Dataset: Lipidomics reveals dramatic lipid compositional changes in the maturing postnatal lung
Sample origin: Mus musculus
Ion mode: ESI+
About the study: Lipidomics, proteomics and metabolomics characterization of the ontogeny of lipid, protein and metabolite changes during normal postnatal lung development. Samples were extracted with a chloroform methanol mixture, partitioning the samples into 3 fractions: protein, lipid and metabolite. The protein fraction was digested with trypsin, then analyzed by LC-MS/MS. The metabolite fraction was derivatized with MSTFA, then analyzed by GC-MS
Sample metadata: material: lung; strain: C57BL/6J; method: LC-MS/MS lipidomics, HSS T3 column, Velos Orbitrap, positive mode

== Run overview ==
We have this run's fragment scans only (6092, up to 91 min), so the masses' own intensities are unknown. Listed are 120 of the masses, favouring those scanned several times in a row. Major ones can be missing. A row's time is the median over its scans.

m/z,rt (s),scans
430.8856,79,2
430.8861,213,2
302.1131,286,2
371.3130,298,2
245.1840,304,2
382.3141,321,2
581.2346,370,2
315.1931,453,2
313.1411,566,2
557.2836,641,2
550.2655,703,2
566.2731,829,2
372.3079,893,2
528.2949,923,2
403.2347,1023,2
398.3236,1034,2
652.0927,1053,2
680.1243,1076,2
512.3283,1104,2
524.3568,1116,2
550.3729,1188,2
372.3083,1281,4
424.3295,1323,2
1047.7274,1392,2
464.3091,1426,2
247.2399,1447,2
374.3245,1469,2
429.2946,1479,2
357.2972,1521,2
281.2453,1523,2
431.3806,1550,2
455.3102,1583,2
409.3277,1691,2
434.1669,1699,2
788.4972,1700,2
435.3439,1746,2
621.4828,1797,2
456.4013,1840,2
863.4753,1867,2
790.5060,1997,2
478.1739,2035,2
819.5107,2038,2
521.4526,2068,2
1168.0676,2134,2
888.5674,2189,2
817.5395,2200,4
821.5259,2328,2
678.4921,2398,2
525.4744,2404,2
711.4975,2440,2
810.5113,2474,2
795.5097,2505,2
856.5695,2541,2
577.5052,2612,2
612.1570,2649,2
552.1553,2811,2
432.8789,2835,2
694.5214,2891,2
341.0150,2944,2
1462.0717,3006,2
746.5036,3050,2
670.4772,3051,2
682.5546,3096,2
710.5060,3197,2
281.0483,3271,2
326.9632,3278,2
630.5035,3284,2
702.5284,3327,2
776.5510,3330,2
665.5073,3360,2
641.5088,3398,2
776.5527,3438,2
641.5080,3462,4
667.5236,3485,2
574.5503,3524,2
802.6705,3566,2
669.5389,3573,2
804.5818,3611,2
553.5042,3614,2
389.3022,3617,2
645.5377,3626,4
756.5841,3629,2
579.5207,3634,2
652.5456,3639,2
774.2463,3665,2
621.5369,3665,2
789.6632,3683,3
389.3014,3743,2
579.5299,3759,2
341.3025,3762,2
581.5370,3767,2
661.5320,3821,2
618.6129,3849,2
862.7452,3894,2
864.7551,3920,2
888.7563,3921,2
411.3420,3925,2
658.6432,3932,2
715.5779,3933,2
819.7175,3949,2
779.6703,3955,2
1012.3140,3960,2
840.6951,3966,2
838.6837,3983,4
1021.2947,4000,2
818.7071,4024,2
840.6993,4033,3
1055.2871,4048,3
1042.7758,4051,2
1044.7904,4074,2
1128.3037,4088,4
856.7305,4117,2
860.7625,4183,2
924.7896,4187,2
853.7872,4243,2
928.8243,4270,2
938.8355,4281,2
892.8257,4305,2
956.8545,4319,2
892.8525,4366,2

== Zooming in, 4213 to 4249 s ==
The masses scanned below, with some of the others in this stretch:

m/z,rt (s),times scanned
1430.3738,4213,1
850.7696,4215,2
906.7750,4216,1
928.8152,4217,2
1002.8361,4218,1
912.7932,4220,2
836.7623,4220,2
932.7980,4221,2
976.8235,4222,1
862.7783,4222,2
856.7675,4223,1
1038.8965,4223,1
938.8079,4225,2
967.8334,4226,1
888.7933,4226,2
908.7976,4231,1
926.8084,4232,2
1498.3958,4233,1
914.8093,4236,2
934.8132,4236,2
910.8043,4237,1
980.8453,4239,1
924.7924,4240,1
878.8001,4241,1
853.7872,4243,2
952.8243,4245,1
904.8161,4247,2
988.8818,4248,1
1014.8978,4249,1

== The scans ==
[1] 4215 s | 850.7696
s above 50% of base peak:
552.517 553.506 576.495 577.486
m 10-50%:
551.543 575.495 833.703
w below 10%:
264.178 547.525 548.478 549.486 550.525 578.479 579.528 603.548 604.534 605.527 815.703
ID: The ion is C53H102NO6+. The selected precursor is its M+2 isotope peak.

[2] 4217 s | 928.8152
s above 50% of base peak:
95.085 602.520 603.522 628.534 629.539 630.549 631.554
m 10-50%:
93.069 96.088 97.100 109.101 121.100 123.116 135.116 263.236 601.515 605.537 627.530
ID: Low-mass fragments fit 135.116 C10H15+, 123.116 C9H15+, 121.100 C9H13+, 109.101 C8H13+, 97.100 C7H13+, 95.085 C7H11+, 93.069 C7H9+.

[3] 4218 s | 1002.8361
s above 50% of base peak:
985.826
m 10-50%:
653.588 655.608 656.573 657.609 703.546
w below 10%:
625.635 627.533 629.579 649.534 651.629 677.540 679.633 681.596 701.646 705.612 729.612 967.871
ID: The ion is C65H112NO6+. This scan alone may not settle the call.

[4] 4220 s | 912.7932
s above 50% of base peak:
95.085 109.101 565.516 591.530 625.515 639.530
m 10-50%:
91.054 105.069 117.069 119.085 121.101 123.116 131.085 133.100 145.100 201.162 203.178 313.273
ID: triacylglycerol; TG 55:5; C58H102O6; [M+NH4]+.
Peak formulas, by exact mass:
  91.054 C7H7+
  95.085 C7H11+
  105.069 C8H9+
  109.101 C8H13+
  117.069 C9H9+
  119.085 C9H11+
  121.101 C9H13+
  123.116 C9H15+
  131.085 C10H11+
  133.100 C10H13+
  145.100 C11H13+
  201.162 C15H21+
  203.178 C15H23+
  313.273 C19H37O3+
  565.516 C36H69O4+
  591.530 C38H71O4+
  625.515 C41H69O4+
  639.530 C42H71O4+

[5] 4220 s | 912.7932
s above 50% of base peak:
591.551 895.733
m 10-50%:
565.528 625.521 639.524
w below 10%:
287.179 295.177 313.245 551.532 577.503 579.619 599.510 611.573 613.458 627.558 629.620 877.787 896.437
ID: The ion is C58H106NO6+.

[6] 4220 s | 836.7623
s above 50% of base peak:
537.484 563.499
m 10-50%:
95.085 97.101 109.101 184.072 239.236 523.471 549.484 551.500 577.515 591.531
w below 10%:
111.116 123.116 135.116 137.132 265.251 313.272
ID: Lipid: TG 49:1 (C52H98O6, [M+NH4]+).
Peak formulas, by exact mass:
  95.085 C7H11+
  97.101 C7H13+
  109.101 C8H13+
  111.116 C8H15+
  123.116 C9H15+
  135.116 C10H15+
  137.132 C10H17+
  239.236 C16H31O+
  265.251 C18H33O+
  313.272 C19H37O3+
  523.471 C33H63O4+
  537.484 C34H65O4+
  549.484 C35H65O4+
  551.500 C35H67O4+
  563.499 C36H67O4+
  577.515 C37H69O4+
  591.531 C38H71O4+

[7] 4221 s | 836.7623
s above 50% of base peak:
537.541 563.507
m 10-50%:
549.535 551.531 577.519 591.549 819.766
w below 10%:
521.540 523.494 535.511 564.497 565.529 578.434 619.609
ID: The ion is C52H102NO6+.

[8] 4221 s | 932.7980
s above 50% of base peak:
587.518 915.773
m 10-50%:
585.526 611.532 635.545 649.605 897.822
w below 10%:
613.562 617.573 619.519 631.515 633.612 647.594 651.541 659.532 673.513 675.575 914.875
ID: Tentative composition C61H106NO5+.
Peak formulas, by exact mass:
  585.526 C42H67N+•
  633.612 C42H81O3+
  635.545 C39H73NO5+•
  647.594 C42H79O4+
  915.773 C61H103O5+ (loss of NH3)

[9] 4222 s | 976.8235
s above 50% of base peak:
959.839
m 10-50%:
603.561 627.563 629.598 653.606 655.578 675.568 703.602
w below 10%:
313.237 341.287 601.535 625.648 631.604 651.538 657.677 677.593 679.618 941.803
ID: The ion is C63H110NO6+.

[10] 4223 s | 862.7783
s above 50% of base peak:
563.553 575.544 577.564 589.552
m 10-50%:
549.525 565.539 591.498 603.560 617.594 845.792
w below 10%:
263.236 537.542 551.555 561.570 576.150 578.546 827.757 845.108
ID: Tentative composition C54H104NO6+. This scan alone may not settle the call.

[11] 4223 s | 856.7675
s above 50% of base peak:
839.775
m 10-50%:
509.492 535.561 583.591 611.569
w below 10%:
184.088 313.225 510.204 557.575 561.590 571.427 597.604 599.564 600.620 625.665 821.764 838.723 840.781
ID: Tentative composition C55H102NO5+. This scan alone may not settle the call.

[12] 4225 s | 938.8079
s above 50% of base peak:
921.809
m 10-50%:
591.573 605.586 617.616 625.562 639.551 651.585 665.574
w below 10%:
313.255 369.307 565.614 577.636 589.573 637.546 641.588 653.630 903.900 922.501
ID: Tentative composition C60H108NO6+. (p = 0.88). Class: Glycerolipids.
Peak formulas, by exact mass:
  591.573 C42H73N+•
  639.551 C39H75O6+
  921.809 C60H107NO5+•

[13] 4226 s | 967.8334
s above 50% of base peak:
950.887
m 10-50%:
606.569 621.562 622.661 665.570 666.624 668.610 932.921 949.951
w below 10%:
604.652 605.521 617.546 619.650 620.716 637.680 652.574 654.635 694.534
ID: Tentative composition C61H111N2O6+. Another ion of the same compound would help confirm this. Much of the strong signal is not assigned to this ion.

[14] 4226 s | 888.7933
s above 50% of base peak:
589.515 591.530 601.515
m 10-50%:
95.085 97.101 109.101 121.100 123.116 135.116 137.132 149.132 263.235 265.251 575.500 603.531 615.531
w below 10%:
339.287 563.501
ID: triacylglycerol; TG 53:3; C56H102O6; [M+NH4]+. Sum composition; the individual chains are not resolved.
Peak formulas, by exact mass:
  95.085 C7H11+
  97.101 C7H13+
  109.101 C8H13+
  121.100 C9H13+
  123.116 C9H15+
  135.116 C10H15+
  137.132 C10H17+
  149.132 C11H17+
  263.235 C18H31O+
  265.251 C18H33O+
  339.287 C21H39O3+
  563.501 C36H67O4+
  575.500 C37H67O4+
  589.515 C38H69O4+
  591.530 C38H71O4+
  601.515 C39H69O4+
  603.531 C39H71O4+
  615.531 C40H71O4+

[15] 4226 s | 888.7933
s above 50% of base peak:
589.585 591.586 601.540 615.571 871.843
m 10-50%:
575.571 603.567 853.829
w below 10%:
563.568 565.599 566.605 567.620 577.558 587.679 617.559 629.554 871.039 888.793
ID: Tentative composition C56H106NO6+.

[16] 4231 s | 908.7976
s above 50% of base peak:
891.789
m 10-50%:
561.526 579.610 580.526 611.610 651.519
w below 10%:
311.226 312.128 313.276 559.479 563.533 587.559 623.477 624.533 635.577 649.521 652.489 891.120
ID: Tentative composition C59H106NO5+.

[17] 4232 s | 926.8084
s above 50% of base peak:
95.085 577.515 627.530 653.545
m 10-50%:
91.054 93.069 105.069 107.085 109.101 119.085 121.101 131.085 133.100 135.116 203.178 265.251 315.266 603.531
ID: [M+NH4]+ of TG 56:5, C59H104O6 (rule-based lipid annotation). Sum composition; the individual chains are not resolved.
Peak formulas, by exact mass:
  91.054 C7H7+
  93.069 C7H9+
  95.085 C7H11+
  105.069 C8H9+
  107.085 C8H11+
  109.101 C8H13+
  119.085 C9H11+
  121.101 C9H13+
  131.085 C10H11+
  133.100 C10H13+
  135.116 C10H15+
  203.178 C15H23+
  265.251 C18H33O+
  315.266 C22H35O+
  577.515 C37H69O4+
  603.531 C39H71O4+
  627.530 C41H71O4+
  653.545 C43H73O4+

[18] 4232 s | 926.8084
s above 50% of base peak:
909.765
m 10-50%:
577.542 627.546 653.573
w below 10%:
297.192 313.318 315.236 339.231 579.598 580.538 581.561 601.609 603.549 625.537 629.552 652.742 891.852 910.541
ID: The ion is C59H108NO6+. This scan alone may not settle the call. Much of the strong signal is not assigned to this ion.

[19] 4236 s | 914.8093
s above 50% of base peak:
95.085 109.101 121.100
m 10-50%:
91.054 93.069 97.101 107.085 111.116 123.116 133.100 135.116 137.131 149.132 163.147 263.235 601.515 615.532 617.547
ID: [M+NH4]+ of TG 55:4, C58H104O6 (rule-based lipid annotation). Only the total of carbons and double bonds is known.
Peak formulas, by exact mass:
  91.054 C7H7+
  93.069 C7H9+
  95.085 C7H11+
  97.101 C7H13+
  107.085 C8H11+
  109.101 C8H13+
  111.116 C8H15+
  121.100 C9H13+
  123.116 C9H15+
  133.100 C10H13+
  135.116 C10H15+
  137.131 C10H17+
  149.132 C11H17+
  163.147 C12H19+
  263.235 C18H31O+
  601.515 C39H69O4+
  615.532 C40H71O4+
  617.547 C40H73O4+

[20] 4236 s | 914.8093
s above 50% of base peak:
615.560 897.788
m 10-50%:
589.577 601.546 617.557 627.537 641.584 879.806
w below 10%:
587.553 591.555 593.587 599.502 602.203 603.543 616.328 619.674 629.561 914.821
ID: The ion is C58H108NO6+. (p = 0.98). Class: Glycerolipids. This scan alone may not settle the call.
Peak formulas, by exact mass:
  599.502 C39H67O4+
  641.584 C43H77O3+
  897.788 C58H105O6+ (loss of NH3)
  914.821 C58H108NO6+ (precursor)

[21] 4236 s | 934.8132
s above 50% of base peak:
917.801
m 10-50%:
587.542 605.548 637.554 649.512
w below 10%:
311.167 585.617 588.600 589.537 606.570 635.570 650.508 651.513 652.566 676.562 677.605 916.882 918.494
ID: Tentative composition C61H108NO5+. This scan alone may not settle the call.

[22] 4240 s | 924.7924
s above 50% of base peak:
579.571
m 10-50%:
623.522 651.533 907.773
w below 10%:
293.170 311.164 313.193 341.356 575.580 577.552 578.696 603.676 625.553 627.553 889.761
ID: The ion is C59H106NO6+. (p = 0.96). Class: Glycerolipids. This scan alone may not settle the call.
Peak formulas, by exact mass:
  311.164 C20H23O3+
  577.552 C38H73O3+
  579.571 C41H73N+•
  603.676 C43H87+
  623.522 C38H71O6+
  625.553 C42H73O3+
  651.533 C43H71O4+
  907.773 C59H103O6+ (loss of NH3)

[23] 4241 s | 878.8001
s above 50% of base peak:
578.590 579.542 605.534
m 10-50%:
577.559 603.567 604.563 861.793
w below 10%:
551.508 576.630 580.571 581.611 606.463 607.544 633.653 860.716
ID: Tentative composition C55H106NO6+. The selected precursor is its M+2 isotope peak.

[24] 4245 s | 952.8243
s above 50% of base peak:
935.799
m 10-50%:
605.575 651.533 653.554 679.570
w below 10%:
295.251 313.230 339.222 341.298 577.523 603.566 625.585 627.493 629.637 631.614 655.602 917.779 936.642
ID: The ion is C61H110NO6+. (p = 1.00). Class: Glycerolipids.
Peak formulas, by exact mass:
  603.566 C40H75O3+
  631.614 C46H79+
  651.533 C43H71O4+
  655.602 C44H79O3+
  679.570 C41H77NO6+•
  935.799 C61H107O6+ (loss of NH3)

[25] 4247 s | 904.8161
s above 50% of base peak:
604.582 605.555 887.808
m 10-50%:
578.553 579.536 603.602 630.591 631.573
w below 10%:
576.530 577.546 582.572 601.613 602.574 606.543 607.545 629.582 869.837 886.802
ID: Tentative composition C57H108NO6+. The selected precursor is its M+2 isotope peak.

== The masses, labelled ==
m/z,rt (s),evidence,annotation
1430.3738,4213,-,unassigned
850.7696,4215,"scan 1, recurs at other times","perhaps an isotope peak of C53H102NO6+ (perhaps background, or a peak's tail)"
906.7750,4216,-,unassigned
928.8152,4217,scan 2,unassigned
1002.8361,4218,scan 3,probably C65H112NO6+
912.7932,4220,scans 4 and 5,"TG 55:5, C58H102O6 [M+NH4]+"
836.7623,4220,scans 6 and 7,"TG 49:1, C52H98O6 [M+NH4]+"
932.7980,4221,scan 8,tentatively C61H106NO5+
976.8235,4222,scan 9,probably C63H110NO6+
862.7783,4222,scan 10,tentatively C54H104NO6+
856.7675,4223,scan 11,tentatively C55H102NO5+
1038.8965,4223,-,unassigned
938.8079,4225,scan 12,tentatively C60H108NO6+
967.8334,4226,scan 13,tentatively C61H111N2O6+ (the spectrum may be mixed)
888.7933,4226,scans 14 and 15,"TG 53:3, C56H102O6 [M+NH4]+"
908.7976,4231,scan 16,tentatively C59H106NO5+
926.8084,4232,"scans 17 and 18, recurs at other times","TG 56:5, C59H104O6 [M+NH4]+ (perhaps background, or a peak's tail)"
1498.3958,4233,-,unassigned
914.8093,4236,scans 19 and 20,"TG 55:4, C58H104O6 [M+NH4]+"
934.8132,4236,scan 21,tentatively C61H108NO5+
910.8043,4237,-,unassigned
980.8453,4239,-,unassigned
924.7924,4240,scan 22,probably C59H106NO6+
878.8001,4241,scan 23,perhaps an isotope peak of C55H106NO6+
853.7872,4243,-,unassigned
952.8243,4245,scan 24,C61H110NO6+
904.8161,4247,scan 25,perhaps an isotope peak of C57H108NO6+
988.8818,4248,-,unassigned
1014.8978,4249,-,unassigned